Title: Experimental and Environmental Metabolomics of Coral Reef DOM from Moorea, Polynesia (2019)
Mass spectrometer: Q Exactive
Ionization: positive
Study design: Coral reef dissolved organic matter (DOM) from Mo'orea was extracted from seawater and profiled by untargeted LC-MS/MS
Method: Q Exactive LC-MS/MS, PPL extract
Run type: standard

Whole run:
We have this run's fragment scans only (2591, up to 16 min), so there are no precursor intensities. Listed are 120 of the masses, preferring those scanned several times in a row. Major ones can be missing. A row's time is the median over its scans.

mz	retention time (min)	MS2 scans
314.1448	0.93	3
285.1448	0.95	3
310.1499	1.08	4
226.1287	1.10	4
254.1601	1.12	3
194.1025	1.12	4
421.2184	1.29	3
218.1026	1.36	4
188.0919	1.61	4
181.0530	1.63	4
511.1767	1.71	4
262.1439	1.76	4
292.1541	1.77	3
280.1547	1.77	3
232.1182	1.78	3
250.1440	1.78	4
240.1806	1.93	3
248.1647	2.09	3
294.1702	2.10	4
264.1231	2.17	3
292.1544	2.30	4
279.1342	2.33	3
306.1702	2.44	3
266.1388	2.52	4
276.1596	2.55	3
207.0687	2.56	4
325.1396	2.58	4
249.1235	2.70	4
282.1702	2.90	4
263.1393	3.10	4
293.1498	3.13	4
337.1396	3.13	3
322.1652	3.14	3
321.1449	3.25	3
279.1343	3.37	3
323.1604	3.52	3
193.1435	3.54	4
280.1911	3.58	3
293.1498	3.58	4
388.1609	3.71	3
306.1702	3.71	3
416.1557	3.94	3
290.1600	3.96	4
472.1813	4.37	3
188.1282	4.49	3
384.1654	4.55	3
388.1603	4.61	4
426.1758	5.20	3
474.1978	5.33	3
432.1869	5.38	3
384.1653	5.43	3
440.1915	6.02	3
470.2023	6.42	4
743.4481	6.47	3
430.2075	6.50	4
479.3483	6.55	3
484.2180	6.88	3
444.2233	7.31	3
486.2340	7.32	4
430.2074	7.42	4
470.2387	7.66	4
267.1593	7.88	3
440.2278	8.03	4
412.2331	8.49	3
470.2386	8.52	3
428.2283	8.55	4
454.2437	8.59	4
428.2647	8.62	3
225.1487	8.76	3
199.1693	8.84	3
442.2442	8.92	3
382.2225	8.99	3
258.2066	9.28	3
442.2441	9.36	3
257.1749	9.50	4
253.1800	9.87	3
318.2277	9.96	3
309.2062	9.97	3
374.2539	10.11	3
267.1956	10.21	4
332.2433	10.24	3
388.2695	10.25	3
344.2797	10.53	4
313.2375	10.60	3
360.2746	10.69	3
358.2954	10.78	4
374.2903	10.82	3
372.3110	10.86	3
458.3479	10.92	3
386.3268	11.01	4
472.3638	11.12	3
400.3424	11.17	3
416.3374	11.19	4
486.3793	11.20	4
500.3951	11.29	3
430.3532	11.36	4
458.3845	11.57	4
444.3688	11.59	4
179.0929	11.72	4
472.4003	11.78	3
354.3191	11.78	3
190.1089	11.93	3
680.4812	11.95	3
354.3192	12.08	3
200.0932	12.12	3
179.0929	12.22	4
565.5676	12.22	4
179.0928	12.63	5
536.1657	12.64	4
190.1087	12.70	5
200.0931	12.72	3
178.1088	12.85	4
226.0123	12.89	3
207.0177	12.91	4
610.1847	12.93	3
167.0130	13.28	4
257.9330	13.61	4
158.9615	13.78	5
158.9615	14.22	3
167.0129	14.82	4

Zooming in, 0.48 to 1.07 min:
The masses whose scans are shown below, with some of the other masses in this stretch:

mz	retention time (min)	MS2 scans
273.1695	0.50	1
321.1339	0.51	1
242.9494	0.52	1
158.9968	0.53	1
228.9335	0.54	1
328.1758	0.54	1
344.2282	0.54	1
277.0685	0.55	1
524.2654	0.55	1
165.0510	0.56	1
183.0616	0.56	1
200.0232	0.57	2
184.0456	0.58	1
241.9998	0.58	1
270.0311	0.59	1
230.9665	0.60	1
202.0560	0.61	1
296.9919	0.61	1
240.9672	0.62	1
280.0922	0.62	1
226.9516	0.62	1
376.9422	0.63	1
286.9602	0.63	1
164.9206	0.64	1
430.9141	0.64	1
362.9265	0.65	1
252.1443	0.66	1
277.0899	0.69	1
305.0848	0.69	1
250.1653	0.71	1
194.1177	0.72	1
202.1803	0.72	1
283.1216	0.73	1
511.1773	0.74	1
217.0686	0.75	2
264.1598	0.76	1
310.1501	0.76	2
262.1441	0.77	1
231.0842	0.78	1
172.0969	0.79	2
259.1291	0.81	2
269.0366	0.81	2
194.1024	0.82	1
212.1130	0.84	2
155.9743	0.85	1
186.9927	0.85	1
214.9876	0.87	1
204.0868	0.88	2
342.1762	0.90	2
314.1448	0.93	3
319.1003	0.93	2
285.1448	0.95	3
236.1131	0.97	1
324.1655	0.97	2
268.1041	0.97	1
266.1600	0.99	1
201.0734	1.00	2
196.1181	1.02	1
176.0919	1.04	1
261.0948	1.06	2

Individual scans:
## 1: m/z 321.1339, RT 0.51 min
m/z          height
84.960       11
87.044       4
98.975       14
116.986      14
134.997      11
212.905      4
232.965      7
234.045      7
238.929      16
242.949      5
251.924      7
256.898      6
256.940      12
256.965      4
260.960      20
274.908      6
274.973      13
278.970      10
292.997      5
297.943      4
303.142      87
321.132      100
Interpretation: Ion formula probably C17H21O6+. This scan alone may not settle the call. Much of the strong signal is not assigned to this ion.

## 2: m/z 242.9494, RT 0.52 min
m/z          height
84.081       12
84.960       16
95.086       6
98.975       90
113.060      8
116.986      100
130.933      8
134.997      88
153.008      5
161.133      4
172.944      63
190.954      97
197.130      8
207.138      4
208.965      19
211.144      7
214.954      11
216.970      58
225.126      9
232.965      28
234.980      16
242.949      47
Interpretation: Reads as inorganic or metal-containing ion.

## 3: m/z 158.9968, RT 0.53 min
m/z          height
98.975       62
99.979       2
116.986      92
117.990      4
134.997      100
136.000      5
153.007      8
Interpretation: Reads as inorganic or metal-containing ion.

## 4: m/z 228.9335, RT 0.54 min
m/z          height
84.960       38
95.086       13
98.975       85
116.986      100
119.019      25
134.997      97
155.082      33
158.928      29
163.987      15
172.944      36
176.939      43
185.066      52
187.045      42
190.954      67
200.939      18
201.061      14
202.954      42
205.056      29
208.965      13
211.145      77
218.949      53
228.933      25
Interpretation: Reads as inorganic or metal-containing ion.

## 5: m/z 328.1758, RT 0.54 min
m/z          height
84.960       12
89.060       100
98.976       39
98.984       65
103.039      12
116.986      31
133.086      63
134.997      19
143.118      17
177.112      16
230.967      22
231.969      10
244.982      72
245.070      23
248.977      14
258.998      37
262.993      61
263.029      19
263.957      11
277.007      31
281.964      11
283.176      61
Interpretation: Ion formula probably C16H26NO6+. Much of the strong signal is not assigned to this ion.

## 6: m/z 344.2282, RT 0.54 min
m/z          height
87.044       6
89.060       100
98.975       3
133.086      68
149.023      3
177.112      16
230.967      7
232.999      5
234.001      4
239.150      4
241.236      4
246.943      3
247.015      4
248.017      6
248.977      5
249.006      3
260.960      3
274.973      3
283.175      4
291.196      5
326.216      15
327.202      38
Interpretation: [M+NH4]+ of C14H30O8: heptaethylene glycol, OCCOCCOCCOCCOCCOCCOCCO. Class: Organooxygen compounds.
Annotated peaks:
- 87.044 = C4H7O2+
- 89.060 = C4H9O2+ from *CCOCCO
- 133.086 = C6H13O3+ from *CCOCCOCCO
- 177.112 = C8H17O4+ from *CCOCCOCCOCCO
- 239.150 = C10H23O6+ from *OCCOCCOCCOCCOCCO
- 327.202 = C14H31O8+
Ranked candidates for C14H30O8 [M+NH4]+:
- heptaethylene glycol, OCCOCCOCCOCCOCCOCCOCCO 92%
- something else 8%

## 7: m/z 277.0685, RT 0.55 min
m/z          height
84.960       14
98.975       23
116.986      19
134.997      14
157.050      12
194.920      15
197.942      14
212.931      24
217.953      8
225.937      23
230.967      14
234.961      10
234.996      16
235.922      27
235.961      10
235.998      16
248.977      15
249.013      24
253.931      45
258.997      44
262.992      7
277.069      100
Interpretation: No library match. No confident formula. By mass alone: 157.050 C7H9O4+.

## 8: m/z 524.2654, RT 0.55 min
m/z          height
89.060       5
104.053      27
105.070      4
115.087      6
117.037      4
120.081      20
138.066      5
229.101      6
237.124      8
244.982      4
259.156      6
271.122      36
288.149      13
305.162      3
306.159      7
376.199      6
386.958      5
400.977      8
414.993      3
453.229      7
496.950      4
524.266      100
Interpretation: Tentatively Met-Arg-Phe-Ala acetate salt, CSCCC(N)C(=O)NC(CCCN=C(N)N)C(=O)NC(Cc1ccccc1)C(=O)NC(C)C(=O)O or a related isomer (C23H37N7O5S, [M+H]+). Class: Polypeptides.
Annotated peaks:
- 104.053 = C4H10NS+
- 105.070 = C8H9+
- 115.087 = C5H11N2O+
- 117.037 = C5H9OS+
- 120.081 = C8H10N+
- 138.066 = C6H8N3O+
- 237.124 = C12H17N2O3+
- 259.156 = C14H19N4O+
- 305.162 = C15H21N4O3+
- 306.159 = C11H24N5O3S+
- 376.199 = C18H26N5O4+
- 453.229 = C20H33N6O4S+
- 524.266 = C23H38N7O5S+ precursor
Ranked candidates for C23H37N7O5S [M+H]+:
- Met-Arg-Phe-Ala acetate salt, CSCCC(N)C(=O)NC(CCCN=C(N)N)C(=O)NC(Cc1ccccc1)C(=O)NC(C)C(=O)O 24%
- something else 76%

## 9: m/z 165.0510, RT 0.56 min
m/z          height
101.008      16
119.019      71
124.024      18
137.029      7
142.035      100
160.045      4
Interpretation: Reads as magnesium adduct ion (MgC6H9N2O2+).

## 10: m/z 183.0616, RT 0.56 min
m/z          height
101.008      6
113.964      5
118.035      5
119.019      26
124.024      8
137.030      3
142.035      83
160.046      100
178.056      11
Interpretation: Reads as magnesium adduct ion (MgC6H11N2O3+).

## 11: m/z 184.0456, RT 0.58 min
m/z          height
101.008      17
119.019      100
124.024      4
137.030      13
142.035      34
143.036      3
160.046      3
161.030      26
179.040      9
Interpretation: Reads as magnesium adduct ion (MgC6H10NO4+).

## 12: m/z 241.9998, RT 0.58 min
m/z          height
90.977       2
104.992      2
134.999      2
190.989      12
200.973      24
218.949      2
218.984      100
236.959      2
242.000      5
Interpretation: Reads as inorganic or metal-containing ion.

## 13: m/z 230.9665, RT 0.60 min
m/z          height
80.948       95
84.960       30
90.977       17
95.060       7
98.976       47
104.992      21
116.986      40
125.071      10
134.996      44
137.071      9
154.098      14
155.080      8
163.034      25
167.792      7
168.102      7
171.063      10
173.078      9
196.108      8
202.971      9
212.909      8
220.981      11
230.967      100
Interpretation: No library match. No confident formula.

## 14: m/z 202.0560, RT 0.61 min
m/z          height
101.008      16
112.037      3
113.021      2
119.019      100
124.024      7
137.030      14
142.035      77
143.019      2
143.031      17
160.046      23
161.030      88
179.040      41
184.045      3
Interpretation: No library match. No confident formula. Losses from the precursor: C2H2O to 160.046, C2H4O2 to 142.035.

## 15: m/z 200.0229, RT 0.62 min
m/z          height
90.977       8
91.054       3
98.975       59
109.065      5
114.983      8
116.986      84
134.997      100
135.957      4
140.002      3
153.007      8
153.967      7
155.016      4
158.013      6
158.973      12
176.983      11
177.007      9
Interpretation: Reads as inorganic or metal-containing ion.

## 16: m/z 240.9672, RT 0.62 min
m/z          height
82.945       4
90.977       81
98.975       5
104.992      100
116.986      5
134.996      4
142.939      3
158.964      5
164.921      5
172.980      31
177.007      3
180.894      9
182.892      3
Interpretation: Reads as salt cluster ion (C4H5O6Na4+).

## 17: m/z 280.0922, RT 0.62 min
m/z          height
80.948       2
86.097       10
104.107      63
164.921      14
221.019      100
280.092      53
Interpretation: [M+Na]+ of C8H20NO6P, probably Glycero-3-phosphocholine, C[N+](C)(C)CCOP(=O)([O-])OCC(O)CO. Class: Glycerophospholipids.
Annotated peaks:
- 86.097 = C5H12N+
- 104.107 = C5H14NO+ choline
- 221.019 = C5H11NaO6P+ from *CCOP(=O)([O-])OCC(O)CO
- 280.092 = C8H20NNaO6P+ precursor
Ranked candidates for C8H20NO6P [M+Na]+:
- Glycero-3-phosphocholine, C[N+](C)(C)CCOP(=O)([O-])OCC(O)CO 85%
- beta-glycerylphosphocholine, C[N+](C)(C)CCOP(=O)([O-])OC(CO)CO 3%
- something else 12%

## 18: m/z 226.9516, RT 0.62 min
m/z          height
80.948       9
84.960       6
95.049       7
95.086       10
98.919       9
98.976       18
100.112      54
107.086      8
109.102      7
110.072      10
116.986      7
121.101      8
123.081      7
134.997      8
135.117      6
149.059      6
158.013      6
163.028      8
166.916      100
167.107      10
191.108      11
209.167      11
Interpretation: Reads as salt cluster ion. This scan alone may not settle the call.

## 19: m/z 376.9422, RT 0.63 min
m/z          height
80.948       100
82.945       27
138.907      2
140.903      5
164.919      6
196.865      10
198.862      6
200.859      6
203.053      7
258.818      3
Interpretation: Reads as inorganic or metal-containing ion.

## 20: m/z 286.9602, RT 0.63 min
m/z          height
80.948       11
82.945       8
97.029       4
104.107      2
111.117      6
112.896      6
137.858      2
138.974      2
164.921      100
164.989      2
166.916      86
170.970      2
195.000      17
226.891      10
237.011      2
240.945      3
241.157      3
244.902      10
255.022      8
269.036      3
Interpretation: Reads as inorganic or metal-containing ion.

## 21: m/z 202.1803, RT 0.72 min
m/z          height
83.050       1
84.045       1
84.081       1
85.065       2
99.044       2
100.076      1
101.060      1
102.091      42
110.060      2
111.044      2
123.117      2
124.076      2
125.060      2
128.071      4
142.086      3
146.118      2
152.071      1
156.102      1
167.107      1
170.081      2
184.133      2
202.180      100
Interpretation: C11H23NO2, [M+H]+: 4-Hydroxy-1-(2-hydroxyethyl)-2,2,6,6-tetramethylpiperidine or an isomer (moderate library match). CC1(C)CC(O)CC(C)(C)N1CCO.
Annotated peaks:
- 84.081 = C5H10N+
- 85.065 = C5H9O+
- 102.091 = C5H12NO+
- 123.117 = C9H15+
- 146.118 = C7H16NO2+
- 202.180 = C11H24NO2+ precursor

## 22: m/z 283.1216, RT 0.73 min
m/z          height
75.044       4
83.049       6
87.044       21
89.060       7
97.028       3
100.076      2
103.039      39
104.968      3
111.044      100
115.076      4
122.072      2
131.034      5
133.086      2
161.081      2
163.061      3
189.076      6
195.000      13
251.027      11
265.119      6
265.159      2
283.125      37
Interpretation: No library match. Ranked ion formulas (unconfirmed): C11H23O6S+ 0.23. By mass alone: 111.044 C6H7O2+, 103.039 C4H7O3+, 89.060 C4H9O2+, 87.044 C4H7O2+, 83.049 C5H7O+.

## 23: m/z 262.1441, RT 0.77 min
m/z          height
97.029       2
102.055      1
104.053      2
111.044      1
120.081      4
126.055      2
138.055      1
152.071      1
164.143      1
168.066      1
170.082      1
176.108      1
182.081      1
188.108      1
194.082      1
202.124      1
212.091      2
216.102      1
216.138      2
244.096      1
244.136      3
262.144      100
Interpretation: Ion formula C15H20NO3+; adduct and structure open.
Annotated peaks:
- 97.029 = C5H5O2+
- 102.055 = C4H8NO2+
- 111.044 = C6H7O2+
- 120.081 = C8H10N+
- 126.055 = C6H8NO2+
- 138.055 = C7H8NO2+
- 152.071 = C8H10NO2+
- 164.143 = C11H18N+
- 168.066 = C8H10NO3+
- 170.082 = C8H12NO3+
- 176.108 = C11H14NO+
- 182.081 = C9H12NO3+
- 188.108 = C12H14NO+
- 194.082 = C10H12NO3+
- 202.124 = C13H16NO+
- 216.102 = C13H14NO2+
- 262.144 = C15H20NO3+ precursor
Ranked candidates for C15H19NO3 [M+H]+:
- O=C1CC2C(=CCN3C(=O)CC4CCCCC423)CO1 7%
- CC1=C2CC34OC3(C)CC3NC34C(C)CC2OC1=O 4%
- 2-(hex-2-enoylamino)-3-phenylpropanoic acid, CCCC=CC(=O)NC(Cc1ccccc1)C(=O)O (in silico) 3%
- something else 86%

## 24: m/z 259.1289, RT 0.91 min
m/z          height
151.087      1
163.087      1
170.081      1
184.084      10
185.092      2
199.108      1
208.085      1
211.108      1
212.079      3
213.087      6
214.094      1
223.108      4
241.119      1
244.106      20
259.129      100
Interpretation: Ion C11H19N2O5+, likely [M+H]+ of C11H18N2O5; structure open.
Annotated peaks:
- 151.087 = C8H11N2O+
- 163.087 = C9H11N2O+
- 170.081 = C8H12NO3+
- 184.084 = C8H12N2O3+•
- 185.092 = C8H13N2O3+
- 199.108 = C9H15N2O3+
- 211.108 = C10H15N2O3+
- 212.079 = C9H12N2O4+•
- 213.087 = C9H13N2O4+
- 223.108 = C11H15N2O3+
- 241.119 = C11H17N2O4+
- 244.106 = C10H16N2O5+•
- 259.129 = C11H19N2O5+ precursor
Ranked candidates for C11H18N2O5 [M+H]+:
- aplysiapalythine C, CN=C1CC(O)(CO)CC(NCC(=O)O)=C1OC 29%
- COC1=C(NC=C(O)CO)CC(O)(CO)CC1=N (in silico) 6%
- something else 65%

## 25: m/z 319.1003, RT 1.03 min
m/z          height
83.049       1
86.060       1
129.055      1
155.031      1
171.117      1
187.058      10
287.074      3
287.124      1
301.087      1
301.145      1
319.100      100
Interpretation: Ion C11H20NaO9+, likely [M+Na]+ of C11H20O9; structure open. Class: Organooxygen compounds.
Annotated peaks:
- 83.049 = C5H7O+
- 129.055 = C6H9O3+
- 155.031 = C5H8NaO4+
- 187.058 = C6H12NaO5+
- 287.074 = C10H16NaO8+
- 319.100 = C11H20NaO9+ precursor
Ranked candidates for C11H20O9 [M+Na]+:
- COC1OC(COC2OC(CO)C(O)C2O)C(O)C1O 16%
- COC1OC(CO)C(OC2OC(CO)C(O)C2O)C1O 11%
- COC1OCC(O)C(OC2OCC(O)C(O)C2O)C1O 10%
- COC1OC(CO)C(O)C1OC1OC(CO)C(O)C1O 10%
- something else 53%

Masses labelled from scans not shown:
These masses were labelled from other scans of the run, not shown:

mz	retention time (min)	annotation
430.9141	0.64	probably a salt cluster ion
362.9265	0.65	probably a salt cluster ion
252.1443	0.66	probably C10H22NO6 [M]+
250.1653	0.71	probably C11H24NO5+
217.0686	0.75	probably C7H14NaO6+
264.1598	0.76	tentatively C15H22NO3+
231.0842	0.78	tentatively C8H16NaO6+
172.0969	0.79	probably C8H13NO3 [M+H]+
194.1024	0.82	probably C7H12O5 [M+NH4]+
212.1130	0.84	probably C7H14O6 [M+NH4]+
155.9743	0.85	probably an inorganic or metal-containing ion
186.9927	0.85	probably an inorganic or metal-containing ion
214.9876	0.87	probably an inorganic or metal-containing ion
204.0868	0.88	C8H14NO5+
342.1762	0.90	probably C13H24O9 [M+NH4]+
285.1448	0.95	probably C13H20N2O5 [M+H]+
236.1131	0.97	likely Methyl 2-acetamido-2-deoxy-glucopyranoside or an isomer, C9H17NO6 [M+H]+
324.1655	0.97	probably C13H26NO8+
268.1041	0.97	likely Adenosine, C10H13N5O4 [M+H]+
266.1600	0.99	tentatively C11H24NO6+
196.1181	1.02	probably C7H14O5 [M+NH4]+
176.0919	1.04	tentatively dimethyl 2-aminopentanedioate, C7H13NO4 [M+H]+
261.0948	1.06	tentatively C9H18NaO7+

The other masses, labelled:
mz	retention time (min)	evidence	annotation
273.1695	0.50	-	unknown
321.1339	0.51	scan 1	tentatively C17H21O6+ (the spectrum may be mixed)
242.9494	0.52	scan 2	probably an inorganic or metal-containing ion
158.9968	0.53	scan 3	probably an inorganic or metal-containing ion
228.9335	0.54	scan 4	probably an inorganic or metal-containing ion
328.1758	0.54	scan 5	tentatively C16H26NO6+ (the spectrum may be mixed)
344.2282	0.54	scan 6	heptaethylene glycol, C14H30O8 [M+NH4]+, usually a lab contaminant
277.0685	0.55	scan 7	unknown
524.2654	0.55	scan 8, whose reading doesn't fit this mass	unknown
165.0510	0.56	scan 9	probably a magnesium adduct ion
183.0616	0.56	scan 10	probably a magnesium adduct ion
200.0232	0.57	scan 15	probably an inorganic or metal-containing ion
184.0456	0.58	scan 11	probably a magnesium adduct ion
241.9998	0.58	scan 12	probably an inorganic or metal-containing ion
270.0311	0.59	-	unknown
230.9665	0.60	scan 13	unknown
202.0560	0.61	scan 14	unknown
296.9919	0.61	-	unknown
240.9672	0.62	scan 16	probably a salt cluster ion
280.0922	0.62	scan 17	likely Glycero-3-phosphocholine, C8H20NO6P [M+Na]+
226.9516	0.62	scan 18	probably a salt cluster ion
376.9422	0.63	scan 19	probably an inorganic or metal-containing ion
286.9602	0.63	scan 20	probably an inorganic or metal-containing ion
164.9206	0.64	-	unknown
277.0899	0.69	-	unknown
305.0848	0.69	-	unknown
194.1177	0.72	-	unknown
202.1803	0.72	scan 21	tentatively 4-Hydroxy-1-(2-hydroxyethyl)-2,2,6,6-tetramethylpiperidine or an isomer, C11H23NO2 [M+H]+, usually a lab contaminant
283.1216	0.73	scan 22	unknown
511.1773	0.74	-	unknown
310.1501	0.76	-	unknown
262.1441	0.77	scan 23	C15H20NO3+
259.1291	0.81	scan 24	probably C11H18N2O5 [M+H]+
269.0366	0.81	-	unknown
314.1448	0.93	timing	probably [M+NH4]+ of the molecule that gives 319.1003 (C11H20O9)
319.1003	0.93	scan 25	probably C11H20O9 [M+Na]+
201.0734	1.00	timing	probably [M+Na]+ of the molecule that gives 196.1181 (C7H14O5)

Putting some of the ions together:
- At 0.93 min, 2 masses probably come from one molecule, C11H20O9: 319.1003 [M+Na]+ and 314.1448 [M+NH4]+.
- At 1.02 min, 2 masses probably come from one molecule, C7H14O5: 196.1181 [M+NH4]+ and 201.0734 [M+Na]+.